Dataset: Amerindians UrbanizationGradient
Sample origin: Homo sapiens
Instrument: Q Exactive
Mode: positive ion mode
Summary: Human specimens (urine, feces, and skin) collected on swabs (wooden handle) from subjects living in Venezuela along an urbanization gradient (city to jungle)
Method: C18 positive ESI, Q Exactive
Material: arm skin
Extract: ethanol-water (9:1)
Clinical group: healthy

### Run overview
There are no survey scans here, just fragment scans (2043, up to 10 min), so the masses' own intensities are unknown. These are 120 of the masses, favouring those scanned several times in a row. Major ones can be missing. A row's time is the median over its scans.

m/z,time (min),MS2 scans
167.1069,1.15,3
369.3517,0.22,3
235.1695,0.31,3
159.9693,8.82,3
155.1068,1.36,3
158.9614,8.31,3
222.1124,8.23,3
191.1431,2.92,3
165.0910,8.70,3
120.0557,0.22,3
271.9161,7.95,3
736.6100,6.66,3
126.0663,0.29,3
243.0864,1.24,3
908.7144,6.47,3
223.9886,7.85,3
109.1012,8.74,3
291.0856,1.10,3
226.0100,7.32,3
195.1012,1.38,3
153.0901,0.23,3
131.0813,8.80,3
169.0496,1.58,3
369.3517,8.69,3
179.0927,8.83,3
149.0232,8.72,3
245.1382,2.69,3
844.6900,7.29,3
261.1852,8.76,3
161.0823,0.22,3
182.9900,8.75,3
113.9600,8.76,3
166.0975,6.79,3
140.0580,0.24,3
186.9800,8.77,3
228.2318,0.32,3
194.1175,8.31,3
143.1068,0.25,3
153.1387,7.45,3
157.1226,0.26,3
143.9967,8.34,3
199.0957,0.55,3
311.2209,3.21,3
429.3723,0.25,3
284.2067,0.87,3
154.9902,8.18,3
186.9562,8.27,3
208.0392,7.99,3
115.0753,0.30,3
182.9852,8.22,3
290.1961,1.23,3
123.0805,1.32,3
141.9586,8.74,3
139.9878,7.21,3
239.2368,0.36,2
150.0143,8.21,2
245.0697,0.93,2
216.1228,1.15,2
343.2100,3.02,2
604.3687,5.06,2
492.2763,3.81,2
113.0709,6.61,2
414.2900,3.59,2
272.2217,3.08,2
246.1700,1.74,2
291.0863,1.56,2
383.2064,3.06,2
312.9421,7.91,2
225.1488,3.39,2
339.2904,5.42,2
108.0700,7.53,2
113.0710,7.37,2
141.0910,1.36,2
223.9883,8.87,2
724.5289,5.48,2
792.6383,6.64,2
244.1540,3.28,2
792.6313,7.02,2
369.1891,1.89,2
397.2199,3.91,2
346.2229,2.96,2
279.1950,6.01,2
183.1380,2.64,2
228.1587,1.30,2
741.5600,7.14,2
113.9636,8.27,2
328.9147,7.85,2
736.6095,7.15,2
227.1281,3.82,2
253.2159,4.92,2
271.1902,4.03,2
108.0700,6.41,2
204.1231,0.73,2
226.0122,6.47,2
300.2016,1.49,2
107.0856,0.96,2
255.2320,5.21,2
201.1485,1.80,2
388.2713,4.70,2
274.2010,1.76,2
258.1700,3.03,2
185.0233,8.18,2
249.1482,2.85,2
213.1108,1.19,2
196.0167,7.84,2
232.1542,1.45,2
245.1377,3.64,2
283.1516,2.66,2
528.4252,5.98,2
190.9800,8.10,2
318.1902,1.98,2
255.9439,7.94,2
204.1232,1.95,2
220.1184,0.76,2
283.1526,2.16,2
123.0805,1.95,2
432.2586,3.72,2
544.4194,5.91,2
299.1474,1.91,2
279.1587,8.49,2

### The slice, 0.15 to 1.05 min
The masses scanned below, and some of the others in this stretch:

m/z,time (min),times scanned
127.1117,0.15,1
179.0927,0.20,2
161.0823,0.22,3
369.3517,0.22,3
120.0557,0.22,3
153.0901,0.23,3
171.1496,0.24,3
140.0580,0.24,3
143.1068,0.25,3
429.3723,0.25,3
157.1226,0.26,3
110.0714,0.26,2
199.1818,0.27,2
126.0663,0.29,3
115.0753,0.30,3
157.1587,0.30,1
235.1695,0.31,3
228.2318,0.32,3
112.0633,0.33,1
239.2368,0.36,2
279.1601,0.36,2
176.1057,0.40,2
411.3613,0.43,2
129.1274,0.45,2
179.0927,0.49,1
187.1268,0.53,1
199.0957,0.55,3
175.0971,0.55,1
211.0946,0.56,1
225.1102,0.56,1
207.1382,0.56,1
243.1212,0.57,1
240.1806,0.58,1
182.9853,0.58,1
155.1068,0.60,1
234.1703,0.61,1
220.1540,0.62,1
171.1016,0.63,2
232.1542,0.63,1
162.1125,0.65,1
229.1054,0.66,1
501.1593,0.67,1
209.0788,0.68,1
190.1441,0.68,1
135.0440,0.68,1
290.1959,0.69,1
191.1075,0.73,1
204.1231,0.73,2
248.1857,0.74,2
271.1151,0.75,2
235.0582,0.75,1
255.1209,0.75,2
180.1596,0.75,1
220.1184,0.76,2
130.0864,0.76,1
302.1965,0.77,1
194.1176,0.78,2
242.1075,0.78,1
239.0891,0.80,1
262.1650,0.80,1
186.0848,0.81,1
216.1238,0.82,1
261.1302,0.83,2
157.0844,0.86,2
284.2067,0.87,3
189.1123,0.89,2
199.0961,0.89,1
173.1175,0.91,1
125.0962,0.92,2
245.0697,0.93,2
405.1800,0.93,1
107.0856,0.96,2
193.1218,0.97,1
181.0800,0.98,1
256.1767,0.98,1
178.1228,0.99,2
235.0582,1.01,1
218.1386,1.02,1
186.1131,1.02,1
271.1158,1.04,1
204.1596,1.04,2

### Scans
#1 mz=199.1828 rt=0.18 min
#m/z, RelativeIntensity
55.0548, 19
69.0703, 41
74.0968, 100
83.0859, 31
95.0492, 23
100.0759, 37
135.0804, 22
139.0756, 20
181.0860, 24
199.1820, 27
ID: Small ions: 74.0968 C4H12N+, 69.0703 C5H9+, 55.0548 C4H7+. No formula scored well. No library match.

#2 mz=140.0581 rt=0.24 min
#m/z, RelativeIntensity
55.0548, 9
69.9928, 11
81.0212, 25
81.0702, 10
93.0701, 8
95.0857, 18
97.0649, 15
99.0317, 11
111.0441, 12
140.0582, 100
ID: Small ions: 111.0441 C6H7O2+. No formula scored well. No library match.

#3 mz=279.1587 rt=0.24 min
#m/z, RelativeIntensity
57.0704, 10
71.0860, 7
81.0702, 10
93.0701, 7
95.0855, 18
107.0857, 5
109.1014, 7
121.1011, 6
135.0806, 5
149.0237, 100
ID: C16H23O4+; most likely C16H22O4 as [M+H]+. No structure assigned. Confidence 0.96. Likely class: Benzene and substituted derivatives.
Assigned peaks:
- 57.0704 C4H9+
- 71.0860 C5H11+
- 81.0702 C6H9+
- 93.0701 C7H9+
- 95.0855 C7H11+
- 107.0857 C8H11+
- 109.1014 C8H13+
- 149.0237 C8H5O3+

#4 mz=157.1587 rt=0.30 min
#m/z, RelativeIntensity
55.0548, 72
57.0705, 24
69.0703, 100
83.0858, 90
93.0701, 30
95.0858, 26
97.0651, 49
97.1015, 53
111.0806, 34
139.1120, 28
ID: C10H21O+; most likely C10H20O as [M+H]+. No structure assigned. Confidence 1.00.
Assigned peaks:
- 55.0548 C4H7+
- 57.0705 C4H9+
- 69.0703 C5H9+
- 83.0858 C6H11+
- 95.0858 C7H11+
- 97.1015 C7H13+

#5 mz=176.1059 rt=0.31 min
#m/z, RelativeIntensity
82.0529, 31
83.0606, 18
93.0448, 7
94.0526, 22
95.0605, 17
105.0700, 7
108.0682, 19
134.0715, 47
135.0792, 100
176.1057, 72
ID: Small ions: 134.0715 C7H8N3+, 105.0700 C8H9+. No formula scored well. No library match.

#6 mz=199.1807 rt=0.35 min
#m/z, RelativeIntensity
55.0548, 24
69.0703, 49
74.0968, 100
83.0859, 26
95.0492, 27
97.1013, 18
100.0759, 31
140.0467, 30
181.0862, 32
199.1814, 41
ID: C11H23N2O+; most likely C11H22N2O as [M+H]+. No structure assigned. Confidence 0.78.
Assigned peaks:
- 55.0548 C4H7+
- 69.0703 C5H9+
- 74.0968 C4H12N+
- 83.0859 C6H11+
- 95.0492 C6H7O+
- 97.1013 C7H13+
- 100.0759 C5H10NO+
- 199.1814 C11H23N2O+ (precursor)

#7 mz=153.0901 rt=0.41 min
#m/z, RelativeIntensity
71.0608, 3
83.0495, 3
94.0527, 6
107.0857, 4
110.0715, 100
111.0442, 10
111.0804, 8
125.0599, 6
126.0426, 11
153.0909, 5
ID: C9H13O2+; most likely C9H12O2 as [M+H]+. No structure assigned.

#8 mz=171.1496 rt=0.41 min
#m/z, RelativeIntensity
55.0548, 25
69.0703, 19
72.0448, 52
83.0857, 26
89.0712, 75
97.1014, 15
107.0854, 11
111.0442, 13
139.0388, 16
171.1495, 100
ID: Tentatively 3-Cyclohexyl-1,1-dimethylurea, CN(C)C(=O)NC1CCCCC1 or a related isomer (C9H18N2O, [M+H]+). Confidence 0.52.
Structure candidates for C9H18N2O [M+H]+, most likely first:
- 3-Cyclohexyl-1,1-dimethylurea, CN(C)C(=O)NC1CCCCC1 0.30
- something else 0.70
Assigned peaks:
- 55.0548 C4H7+
- 69.0703 C5H9+
- 72.0448 C3H6NO+
- 83.0857 C6H11+
- 89.0712 C3H9N2O+
- 97.1014 C7H13+
- 107.0854 C8H11+
- 171.1495 C9H19N2O+ (precursor)

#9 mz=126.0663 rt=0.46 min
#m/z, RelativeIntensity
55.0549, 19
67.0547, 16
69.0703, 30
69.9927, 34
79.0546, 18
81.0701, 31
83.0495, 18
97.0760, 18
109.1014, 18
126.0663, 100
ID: Composition C5H8N3O+; not identified further. A better scan would help confirm this.

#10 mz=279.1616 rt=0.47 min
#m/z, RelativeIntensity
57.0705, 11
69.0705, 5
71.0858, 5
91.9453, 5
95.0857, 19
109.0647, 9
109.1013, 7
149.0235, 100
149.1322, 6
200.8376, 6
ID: Small ions: 149.1322 C11H17+, 109.1013 C8H13+, 95.0857 C7H11+, 71.0858 C5H11+, 57.0705 C4H9+. Formula candidates: C13H27O4S+, score 0.37. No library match.

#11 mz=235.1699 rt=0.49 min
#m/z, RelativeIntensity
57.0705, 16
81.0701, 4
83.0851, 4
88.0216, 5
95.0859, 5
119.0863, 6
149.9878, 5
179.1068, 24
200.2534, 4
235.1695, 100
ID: [M+H]+ of C15H22O2; probably 3,5-Ditert-butyl-4-hydroxybenzaldehyde, CC(C)(C)c1cc(C=O)cc(C(C)(C)C)c1O or a near isomer. Confidence 0.78.
Structure candidates for C15H22O2 [M+H]+, most likely first:
- 3,5-Ditert-butyl-4-hydroxybenzaldehyde, CC(C)(C)c1cc(C=O)cc(C(C)(C)C)c1O 0.48
- 3,5-Di-tert-butylsalicylaldehyde, CC(C)(C)c1cc(C=O)c(O)c(C(C)(C)C)c1 0.09
- something else 0.43
Assigned peaks:
- 57.0705 C4H9+
- 81.0701 C6H9+
- 83.0851 C6H11+
- 95.0859 C7H11+
- 119.0863 C9H11+
- 179.1068 C11H15O2+
- 235.1695 C15H23O2+ (precursor)

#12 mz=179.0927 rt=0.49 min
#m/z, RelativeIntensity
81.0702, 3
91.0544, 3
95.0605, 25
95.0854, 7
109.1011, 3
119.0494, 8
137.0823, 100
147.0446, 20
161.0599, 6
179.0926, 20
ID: C8H11N4O+; most likely C8H10N4O as [M+H]+. No structure assigned. A better scan would help confirm this. Confidence 0.76.
Assigned peaks:
- 95.0605 C5H7N2+
- 137.0823 C6H9N4+
- 179.0926 C8H11N4O+ (precursor)

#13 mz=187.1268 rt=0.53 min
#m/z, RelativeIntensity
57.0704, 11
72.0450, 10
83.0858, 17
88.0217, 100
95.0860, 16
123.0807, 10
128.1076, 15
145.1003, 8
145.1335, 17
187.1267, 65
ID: [M+H]+ of C9H18N2S, probably 3-cyclohexyl-1,1-dimethylthiourea, CN(C)C(=S)NC1CCCCC1. A better scan would help confirm this. Confidence 0.72.
Structure candidates for C9H18N2S [M+H]+, most likely first:
- 3-cyclohexyl-1,1-dimethylthiourea, CN(C)C(=S)NC1CCCCC1 0.72
- something else 0.28
Assigned peaks:
- 57.0704 C4H9+
- 83.0858 C6H11+
- 88.0217 C3H6NS+
- 95.0860 C7H11+
- 187.1267 C9H19N2S+ (precursor)

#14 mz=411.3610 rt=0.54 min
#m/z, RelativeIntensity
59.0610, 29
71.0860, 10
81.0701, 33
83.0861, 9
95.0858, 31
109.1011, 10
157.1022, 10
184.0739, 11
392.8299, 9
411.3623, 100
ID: Small ions: 109.1011 C8H13+, 95.0858 C7H11+, 83.0861 C6H11+, 81.0701 C6H9+, 71.0860 C5H11+, 59.0610 C2H7N2+. No formula scored well. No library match.

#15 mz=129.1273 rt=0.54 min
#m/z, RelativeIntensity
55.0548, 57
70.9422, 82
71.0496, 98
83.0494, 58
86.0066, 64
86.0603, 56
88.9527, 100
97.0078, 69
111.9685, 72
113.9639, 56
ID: Small ions: 71.0496 C4H7O+, 55.0548 C4H7+. No formula scored well. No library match.

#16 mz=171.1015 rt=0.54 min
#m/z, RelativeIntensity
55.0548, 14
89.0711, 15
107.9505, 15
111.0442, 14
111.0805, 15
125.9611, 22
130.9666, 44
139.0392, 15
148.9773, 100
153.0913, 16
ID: C9H15O3+; most likely C9H14O3 as [M+H]+. No structure assigned. Some main peaks are unassigned, so the spectrum may be mixed.

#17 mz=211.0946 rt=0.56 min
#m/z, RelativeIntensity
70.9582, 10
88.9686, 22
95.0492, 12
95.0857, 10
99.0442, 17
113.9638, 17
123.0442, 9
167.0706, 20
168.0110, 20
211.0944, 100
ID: Best ion formula, uncertain: C9H16NaO4+. The call may need more than this one scan.

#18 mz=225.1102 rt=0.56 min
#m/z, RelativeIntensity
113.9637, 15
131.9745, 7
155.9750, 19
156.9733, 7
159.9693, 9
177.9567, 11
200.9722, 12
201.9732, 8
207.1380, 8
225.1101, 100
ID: No formula scored well. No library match.

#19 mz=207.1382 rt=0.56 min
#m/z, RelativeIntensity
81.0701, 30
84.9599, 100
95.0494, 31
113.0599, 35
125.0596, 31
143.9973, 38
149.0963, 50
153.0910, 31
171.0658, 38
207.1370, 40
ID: Composition C13H19O2+; not identified further. Confidence 0.98.
Structure candidates for C13H18O2 [M+H]+, most likely first:
- CC1=CCC2(O1)C(C)=CC(=O)CC2(C)C 0.25
- 4-Oxo-b-ionone, CC(=O)C=CC1=C(C)C(=O)CCC1(C)C 0.07
- 6-Methyl-6-(5-methyl-2-furanyl)-3-hepten-2-one, CC(=O)C=CCC(C)(C)c1ccc(C)o1 0.04
- Davanafuran, C=CC1(C)CCC(C(C)c2ccco2)O1 0.04
- something else 0.60
Assigned peaks:
- 81.0701 C6H9+
- 95.0494 C6H7O+
- 113.0599 C6H9O2+
- 125.0596 C7H9O2+
- 149.0963 C10H13O+
- 153.0910 C9H13O2+
- 207.1370 C13H19O2+ (precursor)

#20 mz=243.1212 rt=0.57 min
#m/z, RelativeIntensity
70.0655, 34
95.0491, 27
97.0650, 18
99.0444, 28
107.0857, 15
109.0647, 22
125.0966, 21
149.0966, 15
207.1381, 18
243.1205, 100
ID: Small ions: 107.0857 C8H11+, 99.0444 C5H7O2+, 97.0650 C6H9O+, 70.0655 C4H8N+. Often a marker: 70.0655 (proline immonium); isomers are possible. No formula scored well. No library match.

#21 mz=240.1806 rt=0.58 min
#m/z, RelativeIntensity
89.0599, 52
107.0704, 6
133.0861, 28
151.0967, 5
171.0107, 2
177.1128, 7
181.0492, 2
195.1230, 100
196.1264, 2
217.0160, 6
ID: [M+NH4]+ of C10H22O5, probably 3,6,9,12-Tetraoxatetradecan-1-ol, CCOCCOCCOCCOCCO. Confidence 0.72.
Structure candidates for C10H22O5 [M+NH4]+, most likely first:
- 3,6,9,12-Tetraoxatetradecan-1-ol, CCOCCOCCOCCOCCO 0.72
- something else 0.28
Assigned peaks:
- 89.0599 C4H9O2+
- 107.0704 C4H11O3+
- 151.0967 C6H15O4+
- 177.1128 C8H17O4+
- 195.1230 C8H19O5+

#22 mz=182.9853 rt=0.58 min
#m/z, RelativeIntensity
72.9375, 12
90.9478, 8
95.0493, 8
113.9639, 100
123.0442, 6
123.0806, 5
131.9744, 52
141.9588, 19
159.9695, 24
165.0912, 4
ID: Likely iron adduct ion: FeC5H7N2O2+. A better scan would help confirm this. Confidence 0.92.

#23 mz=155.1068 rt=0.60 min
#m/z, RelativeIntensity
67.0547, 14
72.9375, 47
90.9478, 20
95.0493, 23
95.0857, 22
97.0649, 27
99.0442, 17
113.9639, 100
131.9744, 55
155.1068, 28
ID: C9H15O2+; most likely C9H14O2 as [M+H]+. No structure assigned. Some main peaks are unassigned, so the spectrum may be mixed.

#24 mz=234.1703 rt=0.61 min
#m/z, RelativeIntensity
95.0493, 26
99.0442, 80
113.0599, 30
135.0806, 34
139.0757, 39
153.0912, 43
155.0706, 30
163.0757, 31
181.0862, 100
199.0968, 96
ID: C11H24NO4+; most likely C11H20O4 as [M+NH4]+. No structure assigned. A better scan would help confirm this. Confidence 0.70.
Assigned peaks:
- 95.0493 C6H7O+
- 99.0442 C5H7O2+
- 113.0599 C6H9O2+
- 139.0757 C8H11O2+
- 153.0912 C9H13O2+

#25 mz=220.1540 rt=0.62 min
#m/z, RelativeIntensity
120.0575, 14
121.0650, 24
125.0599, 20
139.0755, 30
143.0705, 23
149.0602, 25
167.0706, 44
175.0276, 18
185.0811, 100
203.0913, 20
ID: Best ion formula, uncertain: C10H22NO4+. Some main peaks are unassigned, so the spectrum may be mixed.

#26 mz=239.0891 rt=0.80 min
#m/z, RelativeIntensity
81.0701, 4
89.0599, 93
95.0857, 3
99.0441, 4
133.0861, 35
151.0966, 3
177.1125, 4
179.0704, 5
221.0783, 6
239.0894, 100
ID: C10H16NaO5+; most likely C10H16O5 as [M+Na]+. No structure assigned. Confidence 0.91.
Assigned peaks:
- 81.0701 C6H9+
- 89.0599 C4H9O2+
- 99.0441 C5H7O2+
- 179.0704 C10H11O3+
- 221.0783 C10H14NaO4+
- 239.0894 C10H16NaO5+ (precursor)

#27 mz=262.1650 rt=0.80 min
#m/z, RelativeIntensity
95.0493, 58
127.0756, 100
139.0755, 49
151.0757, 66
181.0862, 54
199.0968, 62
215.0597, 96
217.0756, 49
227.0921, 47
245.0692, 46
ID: C12H24NO5+; most likely C12H20O5 as [M+NH4]+. No structure assigned. Confidence 0.95.
Assigned peaks:
- 95.0493 C6H7O+
- 127.0756 C7H11O2+
- 139.0755 C8H11O2+
- 151.0757 C9H11O2+
- 181.0862 C10H13O3+
- 199.0968 C10H15O4+

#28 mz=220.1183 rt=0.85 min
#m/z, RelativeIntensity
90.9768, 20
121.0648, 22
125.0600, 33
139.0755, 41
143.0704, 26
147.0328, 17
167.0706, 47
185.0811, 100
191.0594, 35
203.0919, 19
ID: C9H18NO5+; most likely C9H14O5 as [M+NH4]+. No structure assigned. Confidence 0.95.
Structure candidates for C9H14O5 [M+NH4]+, most likely first:
- 3-hydroxy-4-(6-oxooxan-2-yl)butanoic acid, O=C(O)CC(O)CC1CCCC(=O)O1 0.04
- 4-oxononanedioic acid, O=C(O)CCCCC(=O)CCC(=O)O 0.04
- O=C(O)CCC1CCC(CC(=O)O)O1 (in silico) 0.03
- something else 0.89
Assigned peaks:
- 121.0648 C8H9O+
- 125.0600 C7H9O2+
- 139.0755 C8H11O2+
- 143.0704 C7H11O3+
- 167.0706 C9H11O3+
- 185.0811 C9H13O4+
- 203.0919 C9H15O5+

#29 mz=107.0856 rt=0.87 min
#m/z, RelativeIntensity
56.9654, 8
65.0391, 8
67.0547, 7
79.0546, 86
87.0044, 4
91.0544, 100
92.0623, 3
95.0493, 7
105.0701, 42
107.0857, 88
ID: Composition C8H11+; not identified further. May be an in-source fragment. Confidence 1.00.
Assigned peaks:
- 65.0391 C5H5+
- 67.0547 C5H7+
- 79.0546 C6H7+
- 91.0544 C7H7+
- 107.0857 C8H11+ (precursor)

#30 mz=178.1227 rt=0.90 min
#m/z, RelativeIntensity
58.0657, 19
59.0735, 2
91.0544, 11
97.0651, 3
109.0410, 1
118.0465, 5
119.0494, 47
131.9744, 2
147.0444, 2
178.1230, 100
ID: Composition C11H16NO+; not identified further. Confidence 1.00.
Structure candidates for C11H16NO [M]+, most likely first:
- (3-formylphenyl)methyl-trimethylazanium, C[N+](C)(C)Cc1cccc(C=O)c1 0.30
- (2-formylphenyl)methyl-trimethylazanium, C[N+](C)(C)Cc1ccccc1C=O 0.27
- trimethyl(phenacyl)azanium, C[N+](C)(C)CC(=O)c1ccccc1 0.16
- (4-formylphenyl)methyl-trimethylazanium, C[N+](C)(C)Cc1ccc(C=O)cc1 0.04
- something else 0.23
Assigned peaks:
- 58.0657 C3H8N+
- 91.0544 C7H7+
- 97.0651 C6H9O+
- 119.0494 C8H7O+
- 178.1230 C11H16NO+ (precursor)

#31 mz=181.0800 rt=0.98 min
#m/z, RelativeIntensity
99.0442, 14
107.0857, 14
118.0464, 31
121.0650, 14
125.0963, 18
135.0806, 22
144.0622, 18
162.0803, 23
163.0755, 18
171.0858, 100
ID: Small ions: 107.0857 C8H11+. No formula scored well. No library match.

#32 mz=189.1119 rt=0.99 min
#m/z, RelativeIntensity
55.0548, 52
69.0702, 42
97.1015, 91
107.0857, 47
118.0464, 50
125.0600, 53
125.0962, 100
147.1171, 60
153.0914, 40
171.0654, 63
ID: C9H17O4+; most likely C9H16O4 as [M+H]+. No structure assigned. Confidence 1.00.
Structure candidates for C9H16O4 [M+H]+, most likely first:
- Azelaic acid, O=C(O)CCCCCCCC(=O)O 0.31
- something else 0.69
Assigned peaks:
- 55.0548 C4H7+
- 69.0702 C5H9+
- 97.1015 C7H13+
- 107.0857 C8H11+
- 125.0600 C7H9O2+
- 153.0914 C9H13O2+

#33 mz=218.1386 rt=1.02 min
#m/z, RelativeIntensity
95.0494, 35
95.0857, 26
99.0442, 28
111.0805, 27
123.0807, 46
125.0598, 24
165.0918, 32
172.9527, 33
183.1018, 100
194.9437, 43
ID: C10H20NO4+; most likely C10H16O4 as [M+NH4]+. No structure assigned. Confidence 0.99.
Assigned peaks:
- 95.0494 C6H7O+
- 95.0857 C7H11+
- 99.0442 C5H7O2+
- 111.0805 C7H11O+
- 125.0598 C7H9O2+
- 165.0918 C10H13O2+
- 183.1018 C10H15O3+

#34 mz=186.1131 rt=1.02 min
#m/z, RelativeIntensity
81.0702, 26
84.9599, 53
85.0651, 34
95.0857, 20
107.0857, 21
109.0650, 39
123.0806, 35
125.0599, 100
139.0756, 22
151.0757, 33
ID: C9H16NO3+; most likely C9H12O3 as [M+NH4]+. No structure assigned. Confidence 0.91.
Assigned peaks:
- 81.0702 C6H9+
- 85.0651 C5H9O+
- 95.0857 C7H11+
- 107.0857 C8H11+
- 109.0650 C7H9O+
- 125.0599 C7H9O2+
- 139.0756 C8H11O2+
- 151.0757 C9H11O2+

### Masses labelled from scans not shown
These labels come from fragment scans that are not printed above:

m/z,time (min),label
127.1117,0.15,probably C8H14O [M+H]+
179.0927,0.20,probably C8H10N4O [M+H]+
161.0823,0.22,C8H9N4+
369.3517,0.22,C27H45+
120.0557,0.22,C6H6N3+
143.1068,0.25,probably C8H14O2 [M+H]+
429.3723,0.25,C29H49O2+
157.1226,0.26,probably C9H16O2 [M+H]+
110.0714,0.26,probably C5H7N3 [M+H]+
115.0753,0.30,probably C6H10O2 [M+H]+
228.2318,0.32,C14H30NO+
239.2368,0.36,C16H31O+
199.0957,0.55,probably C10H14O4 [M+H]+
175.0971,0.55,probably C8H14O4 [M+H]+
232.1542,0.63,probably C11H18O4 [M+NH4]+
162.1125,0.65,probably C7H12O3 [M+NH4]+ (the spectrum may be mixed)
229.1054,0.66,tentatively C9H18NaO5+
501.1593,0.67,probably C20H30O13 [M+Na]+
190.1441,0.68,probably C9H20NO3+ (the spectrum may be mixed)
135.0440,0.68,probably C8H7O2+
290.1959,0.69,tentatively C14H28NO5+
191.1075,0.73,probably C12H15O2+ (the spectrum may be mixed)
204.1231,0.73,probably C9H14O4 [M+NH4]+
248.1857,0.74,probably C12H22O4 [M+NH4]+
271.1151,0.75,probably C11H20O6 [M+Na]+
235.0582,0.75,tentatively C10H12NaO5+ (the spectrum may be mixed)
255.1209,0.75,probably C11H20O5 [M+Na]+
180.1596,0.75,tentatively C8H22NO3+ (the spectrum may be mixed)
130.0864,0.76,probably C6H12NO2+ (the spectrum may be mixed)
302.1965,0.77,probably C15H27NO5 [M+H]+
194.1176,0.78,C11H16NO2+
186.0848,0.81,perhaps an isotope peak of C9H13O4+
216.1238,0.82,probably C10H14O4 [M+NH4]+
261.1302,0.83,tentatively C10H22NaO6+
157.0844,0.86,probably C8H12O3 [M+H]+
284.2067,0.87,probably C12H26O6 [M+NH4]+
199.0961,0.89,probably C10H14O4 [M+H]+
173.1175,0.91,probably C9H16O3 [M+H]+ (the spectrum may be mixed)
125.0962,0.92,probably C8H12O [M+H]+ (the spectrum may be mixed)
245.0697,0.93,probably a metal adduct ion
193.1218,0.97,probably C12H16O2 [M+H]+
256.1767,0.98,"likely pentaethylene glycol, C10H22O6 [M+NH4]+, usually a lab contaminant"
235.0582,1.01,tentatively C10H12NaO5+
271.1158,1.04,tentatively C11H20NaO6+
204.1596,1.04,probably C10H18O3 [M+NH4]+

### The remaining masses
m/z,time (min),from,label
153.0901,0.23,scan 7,probably C9H12O2 [M+H]+
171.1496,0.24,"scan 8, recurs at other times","tentatively 3-Cyclohexyl-1,1-dimethylurea or an isomer, C9H18N2O [M+H]+ (perhaps background, or a peak's tail)"
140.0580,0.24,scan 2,not assigned
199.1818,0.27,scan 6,probably C11H22N2O [M+H]+
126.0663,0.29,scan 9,probably C5H8N3O+
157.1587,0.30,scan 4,probably C10H20O [M+H]+
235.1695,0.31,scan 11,"likely 3,5-Ditert-butyl-4-hydroxybenzaldehyde or an isomer, C15H22O2 [M+H]+, usually a lab contaminant"
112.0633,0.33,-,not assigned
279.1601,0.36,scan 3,probably C16H22O4 [M+H]+
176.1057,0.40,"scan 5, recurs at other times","not assigned (perhaps background, or a peak's tail)"
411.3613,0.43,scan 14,not assigned
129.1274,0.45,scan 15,not assigned
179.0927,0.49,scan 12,probably C8H10N4O [M+H]+
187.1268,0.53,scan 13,"likely 3-cyclohexyl-1,1-dimethylthiourea, C9H18N2S [M+H]+"
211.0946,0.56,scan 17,tentatively C9H16NaO4+
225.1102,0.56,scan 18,not assigned
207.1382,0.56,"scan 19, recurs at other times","C13H19O2+ (perhaps background, or a peak's tail)"
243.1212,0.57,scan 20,not assigned
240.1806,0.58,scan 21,"likely 3,6,9,12-Tetraoxatetradecan-1-ol, C10H22O5 [M+NH4]+, usually a lab contaminant"
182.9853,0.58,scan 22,probably an iron adduct ion
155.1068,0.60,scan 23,probably C9H14O2 [M+H]+ (the spectrum may be mixed)
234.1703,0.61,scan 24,probably C11H20O4 [M+NH4]+
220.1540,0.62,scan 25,tentatively C10H22NO4+ (the spectrum may be mixed)
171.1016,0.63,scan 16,probably C9H14O3 [M+H]+ (the spectrum may be mixed)
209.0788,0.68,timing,probably [M+Na]+ of the molecule that gives 204.1231 (C9H14O4)
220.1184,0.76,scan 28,probably C9H14O5 [M+NH4]+
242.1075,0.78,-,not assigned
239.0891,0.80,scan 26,probably C10H16O5 [M+Na]+
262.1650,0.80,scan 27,probably C12H20O5 [M+NH4]+
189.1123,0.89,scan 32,probably C9H16O4 [M+H]+
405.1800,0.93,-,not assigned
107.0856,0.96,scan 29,C8H11+
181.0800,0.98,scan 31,not assigned
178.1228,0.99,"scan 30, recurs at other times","C11H16NO+ (perhaps background, or a peak's tail)"
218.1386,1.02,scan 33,probably C10H16O4 [M+NH4]+
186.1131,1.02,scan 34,probably C9H12O3 [M+NH4]+

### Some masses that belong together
- At 0.73 min, 2 masses probably come from one molecule, C9H14O4: 204.1231 [M+NH4]+ and 209.0788 [M+Na]+.